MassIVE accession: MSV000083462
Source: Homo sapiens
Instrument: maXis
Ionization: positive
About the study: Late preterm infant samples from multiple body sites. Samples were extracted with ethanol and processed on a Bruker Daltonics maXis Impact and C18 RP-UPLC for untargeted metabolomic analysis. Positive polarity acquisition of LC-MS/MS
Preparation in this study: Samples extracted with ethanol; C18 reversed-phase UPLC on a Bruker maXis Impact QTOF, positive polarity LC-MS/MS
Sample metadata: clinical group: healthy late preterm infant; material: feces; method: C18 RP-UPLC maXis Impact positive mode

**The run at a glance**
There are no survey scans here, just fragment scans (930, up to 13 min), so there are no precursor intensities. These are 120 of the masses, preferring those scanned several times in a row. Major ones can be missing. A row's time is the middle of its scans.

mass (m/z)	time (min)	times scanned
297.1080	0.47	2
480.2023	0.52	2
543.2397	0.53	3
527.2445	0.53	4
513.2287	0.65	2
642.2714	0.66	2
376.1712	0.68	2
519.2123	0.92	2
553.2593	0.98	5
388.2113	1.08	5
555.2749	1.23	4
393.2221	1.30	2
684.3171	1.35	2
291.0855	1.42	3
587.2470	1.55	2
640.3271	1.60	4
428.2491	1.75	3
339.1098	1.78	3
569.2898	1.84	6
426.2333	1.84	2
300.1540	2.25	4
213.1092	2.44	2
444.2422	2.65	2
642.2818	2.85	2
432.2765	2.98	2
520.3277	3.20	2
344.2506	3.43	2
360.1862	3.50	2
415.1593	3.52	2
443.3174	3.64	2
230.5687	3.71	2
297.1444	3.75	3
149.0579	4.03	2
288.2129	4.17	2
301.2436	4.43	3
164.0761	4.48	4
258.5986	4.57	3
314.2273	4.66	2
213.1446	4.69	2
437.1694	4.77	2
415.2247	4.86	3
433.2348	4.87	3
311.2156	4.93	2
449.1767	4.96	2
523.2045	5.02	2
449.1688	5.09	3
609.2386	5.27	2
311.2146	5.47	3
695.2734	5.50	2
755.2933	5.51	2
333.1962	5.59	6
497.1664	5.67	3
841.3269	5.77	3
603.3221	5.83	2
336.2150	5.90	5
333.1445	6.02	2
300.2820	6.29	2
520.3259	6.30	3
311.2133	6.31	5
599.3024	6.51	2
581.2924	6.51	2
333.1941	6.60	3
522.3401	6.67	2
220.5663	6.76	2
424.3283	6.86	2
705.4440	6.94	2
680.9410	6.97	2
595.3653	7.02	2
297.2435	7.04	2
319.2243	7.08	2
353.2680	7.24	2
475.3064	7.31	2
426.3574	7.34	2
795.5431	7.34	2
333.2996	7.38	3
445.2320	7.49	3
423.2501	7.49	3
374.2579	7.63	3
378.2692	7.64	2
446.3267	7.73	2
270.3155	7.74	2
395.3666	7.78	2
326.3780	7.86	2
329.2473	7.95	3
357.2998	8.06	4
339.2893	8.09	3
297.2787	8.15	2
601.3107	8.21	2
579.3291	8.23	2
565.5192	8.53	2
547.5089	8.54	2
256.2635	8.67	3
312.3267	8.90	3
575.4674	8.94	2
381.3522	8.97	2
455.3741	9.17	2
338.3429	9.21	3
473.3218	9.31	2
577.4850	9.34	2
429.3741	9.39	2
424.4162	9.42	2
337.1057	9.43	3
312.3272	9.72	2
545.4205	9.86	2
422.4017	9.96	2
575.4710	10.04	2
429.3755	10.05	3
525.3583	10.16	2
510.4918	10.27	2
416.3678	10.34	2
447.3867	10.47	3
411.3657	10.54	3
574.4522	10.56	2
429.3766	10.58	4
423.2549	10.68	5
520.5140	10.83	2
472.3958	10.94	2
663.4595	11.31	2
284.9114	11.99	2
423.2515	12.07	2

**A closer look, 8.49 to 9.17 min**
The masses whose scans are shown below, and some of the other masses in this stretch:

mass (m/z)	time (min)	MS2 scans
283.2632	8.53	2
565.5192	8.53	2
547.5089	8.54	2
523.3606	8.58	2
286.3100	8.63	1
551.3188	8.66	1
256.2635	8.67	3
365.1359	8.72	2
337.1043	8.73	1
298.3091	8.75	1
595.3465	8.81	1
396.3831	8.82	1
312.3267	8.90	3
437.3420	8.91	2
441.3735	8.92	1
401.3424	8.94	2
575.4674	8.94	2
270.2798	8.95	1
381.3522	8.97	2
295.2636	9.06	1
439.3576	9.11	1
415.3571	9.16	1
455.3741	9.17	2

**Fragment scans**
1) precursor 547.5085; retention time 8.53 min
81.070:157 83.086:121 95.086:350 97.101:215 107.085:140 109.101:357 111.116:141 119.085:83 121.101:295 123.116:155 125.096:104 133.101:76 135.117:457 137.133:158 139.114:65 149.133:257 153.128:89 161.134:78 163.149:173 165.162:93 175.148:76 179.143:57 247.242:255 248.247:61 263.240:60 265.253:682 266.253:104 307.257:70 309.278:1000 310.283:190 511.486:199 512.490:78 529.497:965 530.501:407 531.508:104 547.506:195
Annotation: Composition C36H67O3+; not identified further. (p = 0.97).
Peak formulas, by exact mass:
- m/z 81.070 C6H9+
- m/z 83.086 C6H11+
- m/z 95.086 C7H11+
- m/z 97.101 C7H13+
- m/z 107.085 C8H11+
- m/z 109.101 C8H13+
- m/z 111.116 C8H15+
- m/z 119.085 C9H11+
- m/z 121.101 C9H13+
- m/z 123.116 C9H15+
- m/z 125.096 C8H13O+
- m/z 133.101 C10H13+
- m/z 135.117 C10H15+
- m/z 137.133 C10H17+
- m/z 149.133 C11H17+
- m/z 153.128 C10H17O+
- m/z 163.149 C12H19+
- m/z 175.148 C13H19+
- m/z 179.143 C12H19O+
- m/z 247.242 C18H31+
- m/z 265.253 C18H33O+
- m/z 309.278 C20H37O2+
- m/z 511.486 C36H63O+ loss of 2 H2O
- m/z 529.497 C36H65O2+ loss of H2O
- m/z 547.506 precursor

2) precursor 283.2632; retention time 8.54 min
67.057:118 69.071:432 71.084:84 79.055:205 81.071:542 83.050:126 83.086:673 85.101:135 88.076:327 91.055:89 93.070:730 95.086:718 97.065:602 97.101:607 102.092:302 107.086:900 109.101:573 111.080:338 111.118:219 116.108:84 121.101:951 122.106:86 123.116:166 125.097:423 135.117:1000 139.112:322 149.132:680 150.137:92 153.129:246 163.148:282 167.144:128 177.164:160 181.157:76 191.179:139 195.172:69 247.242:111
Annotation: Ion C18H35O2+, likely [M+H]+ of C18H34O2; structure open. (p = 0.85). Class: Fatty Acyls.
Peak formulas, by exact mass:
- m/z 69.071 C5H9+
- m/z 79.055 C6H7+
- m/z 81.071 C6H9+
- m/z 83.050 C5H7O+
- m/z 83.086 C6H11+
- m/z 85.101 C6H13+
- m/z 91.055 C7H7+
- m/z 93.070 C7H9+
- m/z 95.086 C7H11+
- m/z 97.065 C6H9O+
- m/z 97.101 C7H13+
- m/z 107.086 C8H11+
- m/z 109.101 C8H13+
- m/z 111.080 C7H11O+
- m/z 111.118 C8H15+
- m/z 121.101 C9H13+
- m/z 123.116 C9H15+
- m/z 125.097 C8H13O+
- m/z 135.117 C10H15+
- m/z 139.112 C9H15O+
- m/z 149.132 C11H17+
- m/z 167.144 C11H19O+
- m/z 247.242 C18H31+ loss of 2 H2O

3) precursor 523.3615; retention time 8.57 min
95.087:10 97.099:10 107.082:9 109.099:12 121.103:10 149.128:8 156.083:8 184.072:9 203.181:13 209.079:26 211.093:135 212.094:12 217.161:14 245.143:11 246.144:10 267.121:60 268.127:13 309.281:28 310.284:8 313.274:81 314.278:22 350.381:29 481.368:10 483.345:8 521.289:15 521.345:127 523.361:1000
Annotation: Best ion formula, uncertain: C28H52NaO7+.
Peak formulas, by exact mass:
- m/z 203.181 C15H23+
- m/z 209.079 C9H14NaO4+
- m/z 211.093 C9H16NaO4+
- m/z 313.274 C19H37O3+
- m/z 523.361 precursor

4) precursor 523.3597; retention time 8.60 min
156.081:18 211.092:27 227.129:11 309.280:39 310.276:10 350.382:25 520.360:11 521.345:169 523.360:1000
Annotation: Composition C28H52NaO7+; not identified further. This scan alone may not settle the call.

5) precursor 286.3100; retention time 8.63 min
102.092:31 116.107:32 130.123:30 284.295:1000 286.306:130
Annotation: Composition C18H40NO+; not identified further.

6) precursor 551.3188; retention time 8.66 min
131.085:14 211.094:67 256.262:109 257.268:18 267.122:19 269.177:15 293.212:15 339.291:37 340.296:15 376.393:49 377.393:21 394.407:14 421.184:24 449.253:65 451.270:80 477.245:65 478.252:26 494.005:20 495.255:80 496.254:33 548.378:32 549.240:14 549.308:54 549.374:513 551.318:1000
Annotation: Reads as siloxane background ion. This scan alone may not settle the call. (p = 0.69)

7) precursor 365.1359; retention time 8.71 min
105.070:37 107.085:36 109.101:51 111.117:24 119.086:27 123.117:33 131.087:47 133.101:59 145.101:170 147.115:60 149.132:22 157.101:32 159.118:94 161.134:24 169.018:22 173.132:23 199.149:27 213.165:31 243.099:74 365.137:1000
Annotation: Best ion formula, uncertain: C20H22NaO5+. This scan alone may not settle the call. (p = 0.81).
Peak formulas, by exact mass:
- m/z 105.070 C8H9+
- m/z 107.085 C8H11+
- m/z 109.101 C8H13+
- m/z 111.117 C8H15+
- m/z 119.086 C9H11+
- m/z 123.117 C9H15+
- m/z 131.087 C10H11+
- m/z 133.101 C10H13+
- m/z 145.101 C11H13+
- m/z 149.132 C11H17+
- m/z 157.101 C12H13+
- m/z 159.118 C12H15+
- m/z 173.132 C13H17+
- m/z 199.149 C15H19+
- m/z 213.165 C16H21+
- m/z 243.099 C13H16NaO3+
- m/z 365.137 precursor

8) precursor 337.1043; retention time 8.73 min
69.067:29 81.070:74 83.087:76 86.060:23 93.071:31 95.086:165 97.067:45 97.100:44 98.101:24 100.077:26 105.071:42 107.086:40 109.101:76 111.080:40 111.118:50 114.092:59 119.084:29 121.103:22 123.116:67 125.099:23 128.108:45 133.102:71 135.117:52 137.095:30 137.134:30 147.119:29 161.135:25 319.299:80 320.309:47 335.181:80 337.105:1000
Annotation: Best ion formula, uncertain: C18H18NaO5+.

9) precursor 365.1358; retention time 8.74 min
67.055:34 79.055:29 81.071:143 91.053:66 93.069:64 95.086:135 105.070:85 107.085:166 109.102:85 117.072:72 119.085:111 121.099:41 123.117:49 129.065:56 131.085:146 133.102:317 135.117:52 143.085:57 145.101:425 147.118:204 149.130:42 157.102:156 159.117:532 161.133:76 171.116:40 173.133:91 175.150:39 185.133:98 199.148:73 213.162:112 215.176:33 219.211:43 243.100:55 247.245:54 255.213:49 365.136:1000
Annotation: Best ion formula, uncertain: C20H22NaO5+. This scan alone may not settle the call. (p = 0.75).
Peak formulas, by exact mass:
- m/z 67.055 C5H7+
- m/z 79.055 C6H7+
- m/z 81.071 C6H9+
- m/z 91.053 C7H7+
- m/z 95.086 C7H11+
- m/z 105.070 C8H9+
- m/z 107.085 C8H11+
- m/z 109.102 C8H13+
- m/z 119.085 C9H11+
- m/z 123.117 C9H15+
- m/z 131.085 C10H11+
- m/z 133.102 C10H13+
- m/z 135.117 C10H15+
- m/z 143.085 C11H11+
- m/z 145.101 C11H13+
- m/z 147.118 C11H15+
- m/z 157.102 C12H13+
- m/z 159.117 C12H15+
- m/z 161.133 C12H17+
- m/z 171.116 C13H15+
- m/z 173.133 C13H17+
- m/z 185.133 C14H17+
- m/z 199.148 C15H19+
- m/z 243.100 C13H16NaO3+
- m/z 365.136 precursor

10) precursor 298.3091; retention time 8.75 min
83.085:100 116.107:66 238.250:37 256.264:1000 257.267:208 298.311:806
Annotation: Ion C19H40NO+, likely [M+H]+ of C19H39NO; structure open. (p = 0.99). Class: Fatty Acyls.
Peak formulas, by exact mass:
- m/z 83.085 C6H11+
- m/z 116.107 C6H14NO+
- m/z 256.264 C16H34NO+ loss of C3H6
- m/z 298.311 precursor
Structure candidates for C19H39NO [M+H]+, most likely first:
- Hexadecanoic acid propylamide, CCCCCCCCCCCCCCCC(=O)NCCC: 0.15
- Palmitoylisopropylamide, CCCCCCCCCCCCCCCC(=O)NC(C)C: 0.09
- other: 0.76

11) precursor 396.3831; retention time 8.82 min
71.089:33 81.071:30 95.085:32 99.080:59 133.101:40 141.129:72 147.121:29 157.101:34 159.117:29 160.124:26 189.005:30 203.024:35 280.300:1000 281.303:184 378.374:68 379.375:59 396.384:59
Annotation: Composition C25H50NO2+; not identified further. (p = 0.99).
Peak formulas, by exact mass:
- m/z 99.080 C6H11O+
- m/z 133.101 C10H13+
- m/z 280.300 C19H38N+
- m/z 378.374 C25H48NO+ loss of H2O
- m/z 396.384 precursor

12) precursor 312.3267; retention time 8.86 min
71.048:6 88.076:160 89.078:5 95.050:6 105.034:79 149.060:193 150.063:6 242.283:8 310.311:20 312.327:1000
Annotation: Ion C20H42NO+, likely [M+H]+ of C20H41NO; structure open.

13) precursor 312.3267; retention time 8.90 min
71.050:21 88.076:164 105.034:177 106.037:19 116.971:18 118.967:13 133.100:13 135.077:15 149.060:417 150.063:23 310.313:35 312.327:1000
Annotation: Composition C20H42NO+; not identified further. This scan alone may not settle the call.

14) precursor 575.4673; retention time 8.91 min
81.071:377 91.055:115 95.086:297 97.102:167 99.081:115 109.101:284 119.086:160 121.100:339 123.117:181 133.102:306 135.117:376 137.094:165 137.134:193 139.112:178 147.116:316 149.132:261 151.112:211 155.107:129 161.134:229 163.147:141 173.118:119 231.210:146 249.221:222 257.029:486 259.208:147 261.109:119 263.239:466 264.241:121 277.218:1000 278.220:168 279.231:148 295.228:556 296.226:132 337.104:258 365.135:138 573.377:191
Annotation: Fragments with one fitting formula: 173.118 C9H17O3+, 161.134 C12H17+, 155.107 C9H15O2+, 149.132 C11H17+, 147.116 C11H15+, 135.117 C10H15+, 123.117 C9H15+, 119.086 C9H11+, 109.101 C8H13+, 99.081 C6H11O+, 97.102 C7H13+, 95.086 C7H11+. No confident formula. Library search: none.

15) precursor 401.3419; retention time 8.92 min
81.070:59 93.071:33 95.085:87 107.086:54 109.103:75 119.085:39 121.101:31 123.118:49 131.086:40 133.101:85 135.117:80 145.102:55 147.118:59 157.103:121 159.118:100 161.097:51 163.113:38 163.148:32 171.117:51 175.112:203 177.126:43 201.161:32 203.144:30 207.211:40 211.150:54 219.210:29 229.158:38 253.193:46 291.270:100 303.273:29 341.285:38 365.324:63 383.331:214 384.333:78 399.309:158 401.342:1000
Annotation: Ion C27H45O2+, likely [M+H]+ of C27H44O2; structure open. (p = 0.87). Class: Steroids and steroid derivatives. This scan alone may not settle the call.
Peak formulas, by exact mass:
- m/z 81.070 C6H9+
- m/z 95.085 C7H11+
- m/z 107.086 C8H11+
- m/z 119.085 C9H11+
- m/z 121.101 C9H13+
- m/z 123.118 C9H15+
- m/z 131.086 C10H11+
- m/z 133.101 C10H13+
- m/z 135.117 C10H15+
- m/z 145.102 C11H13+
- m/z 159.118 C12H15+
- m/z 163.113 C11H15O+
- m/z 163.148 C12H19+
- m/z 171.117 C13H15+
- m/z 175.112 C12H15O+
- m/z 203.144 C14H19O+
- m/z 207.211 C15H27+
- m/z 219.210 C16H27+
- m/z 229.158 C16H21O+
- m/z 291.270 C20H35O+
- m/z 341.285 C24H37O+ loss of C3H8O
- m/z 383.331 C27H43O+ loss of H2O
- m/z 401.342 precursor
Structure candidates for C27H44O2 [M+H]+, most likely first:
- 7-Oxocholesterol, CC(C)CCCC(C)C1CCC2C3C(=O)C=C4CC(O)CCC4(C)C3CCC12C: 0.23
- alfacalcidol, C=C1C(=CC=C2CCCC3(C)C2CCC3C(C)CCCC(C)C)CC(O)CC1O: 0.16
- CC(C)CCCC(C)C1CCC2C3CC(O)C4=CC(=O)CCC4(C)C3CCC12C: 0.08
- CC(C)CCCC(C)C1CC(O)C2C3CC=C4CC(=O)CCC4(C)C3CCC12C: 0.05
- C=C1CC(O)C(O)CC1=CC=C1CCCC2(C)C1CCC2C(C)CCCC(C)C: 0.04
- other: 0.44

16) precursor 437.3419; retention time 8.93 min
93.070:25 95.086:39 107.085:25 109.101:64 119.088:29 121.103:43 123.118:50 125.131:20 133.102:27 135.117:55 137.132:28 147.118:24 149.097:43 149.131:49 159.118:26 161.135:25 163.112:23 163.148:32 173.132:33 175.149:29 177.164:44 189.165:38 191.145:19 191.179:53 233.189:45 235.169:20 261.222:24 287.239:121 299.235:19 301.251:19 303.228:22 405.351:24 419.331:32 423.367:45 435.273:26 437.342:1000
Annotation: Composition C30H45O2+; not identified further. (p = 1.00).
Peak formulas, by exact mass:
- m/z 93.070 C7H9+
- m/z 95.086 C7H11+
- m/z 107.085 C8H11+
- m/z 109.101 C8H13+
- m/z 123.118 C9H15+
- m/z 133.102 C10H13+
- m/z 135.117 C10H15+
- m/z 137.132 C10H17+
- m/z 147.118 C11H15+
- m/z 149.097 C10H13O+
- m/z 149.131 C11H17+
- m/z 163.112 C11H15O+
- m/z 163.148 C12H19+
- m/z 173.132 C13H17+
- m/z 175.149 C13H19+
- m/z 177.164 C13H21+
- m/z 189.165 C14H21+
- m/z 191.179 C14H23+
- m/z 233.189 C16H25O+
- m/z 235.169 C15H23O2+
- m/z 261.222 C18H29O+
- m/z 301.251 C21H33O+
- m/z 419.331 C30H43O+ loss of H2O
- m/z 437.342 precursor
Structure candidates for C30H44O2 [M+H]+, most likely first:
- CC1CCC2(C)CCC3(C)C(=CC(=O)C4C5(C)C=CC(=O)C(C)(C)C5CCC43C)C2C1C (in silico): 0.07
- CC1(C)CCC2(C)CCC3(C)C(=CC(=O)C4C5(C)C=CC(=O)C(C)(C)C5CCC43C)C2C1 (in silico): 0.06
- other: 0.87

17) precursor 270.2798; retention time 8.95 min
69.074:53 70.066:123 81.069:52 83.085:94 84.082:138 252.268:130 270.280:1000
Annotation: Ion C17H36NO+, likely [M+H]+ of C17H35NO; structure open. (p = 0.93).
Peak formulas, by exact mass:
- m/z 70.066 C4H8N+
- m/z 81.069 C6H9+
- m/z 83.085 C6H11+
- m/z 84.082 C5H10N+
- m/z 252.268 C17H34N+ loss of H2O
- m/z 270.280 precursor
Structure candidates for C17H35NO [M+H]+, most likely first:
- 1-aminoheptadec-3-en-2-ol, CCCCCCCCCCCCCC=CC(O)CN: 0.07
- N,N-dimethylpentadec-1-en-1-amine oxide, CCCCCCCCCCCCCC=C[N+](C)(C)[O-]: 0.06
- 3-(tetradec-1-enylamino)propan-1-ol, CCCCCCCCCCCCC=CNCCCO: 0.03
- other: 0.84

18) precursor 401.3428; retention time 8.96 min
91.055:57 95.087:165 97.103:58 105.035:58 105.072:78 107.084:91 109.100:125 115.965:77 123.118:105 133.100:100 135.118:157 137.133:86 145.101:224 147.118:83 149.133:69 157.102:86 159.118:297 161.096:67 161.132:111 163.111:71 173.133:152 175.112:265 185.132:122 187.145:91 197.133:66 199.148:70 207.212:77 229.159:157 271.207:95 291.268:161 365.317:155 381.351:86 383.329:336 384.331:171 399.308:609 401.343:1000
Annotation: Ion C27H45O2+, likely [M+H]+ of C27H44O2; structure open. (p = 0.80). Class: Steroids and steroid derivatives. This scan alone may not settle the call.
Peak formulas, by exact mass:
- m/z 91.055 C7H7+
- m/z 109.100 C8H13+
- m/z 135.118 C10H15+
- m/z 137.133 C10H17+
- m/z 145.101 C11H13+
- m/z 149.133 C11H17+
- m/z 157.102 C12H13+
- m/z 159.118 C12H15+
- m/z 161.096 C11H13O+
- m/z 161.132 C12H17+
- m/z 163.111 C11H15O+
- m/z 173.133 C13H17+
- m/z 175.112 C12H15O+
- m/z 185.132 C14H17+
- m/z 197.133 C15H17+
- m/z 199.148 C15H19+
- m/z 207.212 C15H27+
- m/z 229.159 C16H21O+
- m/z 271.207 C19H27O+
- m/z 291.268 C20H35O+
- m/z 383.329 C27H43O+ loss of H2O
- m/z 401.343 precursor

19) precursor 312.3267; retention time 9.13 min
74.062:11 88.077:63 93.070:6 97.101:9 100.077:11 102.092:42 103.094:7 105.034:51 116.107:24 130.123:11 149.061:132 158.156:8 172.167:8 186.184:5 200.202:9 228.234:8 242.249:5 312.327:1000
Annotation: Ion C20H42NO+, likely [M+H]+ of C20H41NO; structure open.

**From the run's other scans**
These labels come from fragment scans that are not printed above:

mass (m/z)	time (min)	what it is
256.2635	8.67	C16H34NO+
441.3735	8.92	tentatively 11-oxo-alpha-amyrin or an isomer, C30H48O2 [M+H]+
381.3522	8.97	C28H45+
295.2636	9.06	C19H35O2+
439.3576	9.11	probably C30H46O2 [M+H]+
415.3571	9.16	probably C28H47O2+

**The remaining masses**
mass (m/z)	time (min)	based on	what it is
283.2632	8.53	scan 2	probably C18H34O2 [M+H]+
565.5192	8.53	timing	probably [2M+H]+ of the molecule that gives 283.2632 (C18H34O2)
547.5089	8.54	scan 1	C36H67O3+
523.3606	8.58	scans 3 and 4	tentatively C28H52NaO7+
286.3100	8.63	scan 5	probably C18H40NO+
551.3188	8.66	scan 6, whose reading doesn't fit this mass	unknown
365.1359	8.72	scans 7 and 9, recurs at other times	tentatively C20H22NaO5+ (perhaps background, or a peak's tail)
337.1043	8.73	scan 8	tentatively C18H18NaO5+
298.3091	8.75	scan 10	probably C19H39NO [M+H]+
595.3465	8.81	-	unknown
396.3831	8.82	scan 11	C25H50NO2+
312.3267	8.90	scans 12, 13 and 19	probably C20H41NO [M+H]+
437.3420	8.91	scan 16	C30H45O2+
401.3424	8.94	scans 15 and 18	probably C27H44O2 [M+H]+
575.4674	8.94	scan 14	unknown
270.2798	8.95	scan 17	probably C17H35NO [M+H]+
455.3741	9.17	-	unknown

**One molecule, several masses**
- At 8.53 min, 2 masses probably come from one molecule, C18H34O2: 283.2632 [M+H]+ and 565.5192 [2M+H]+.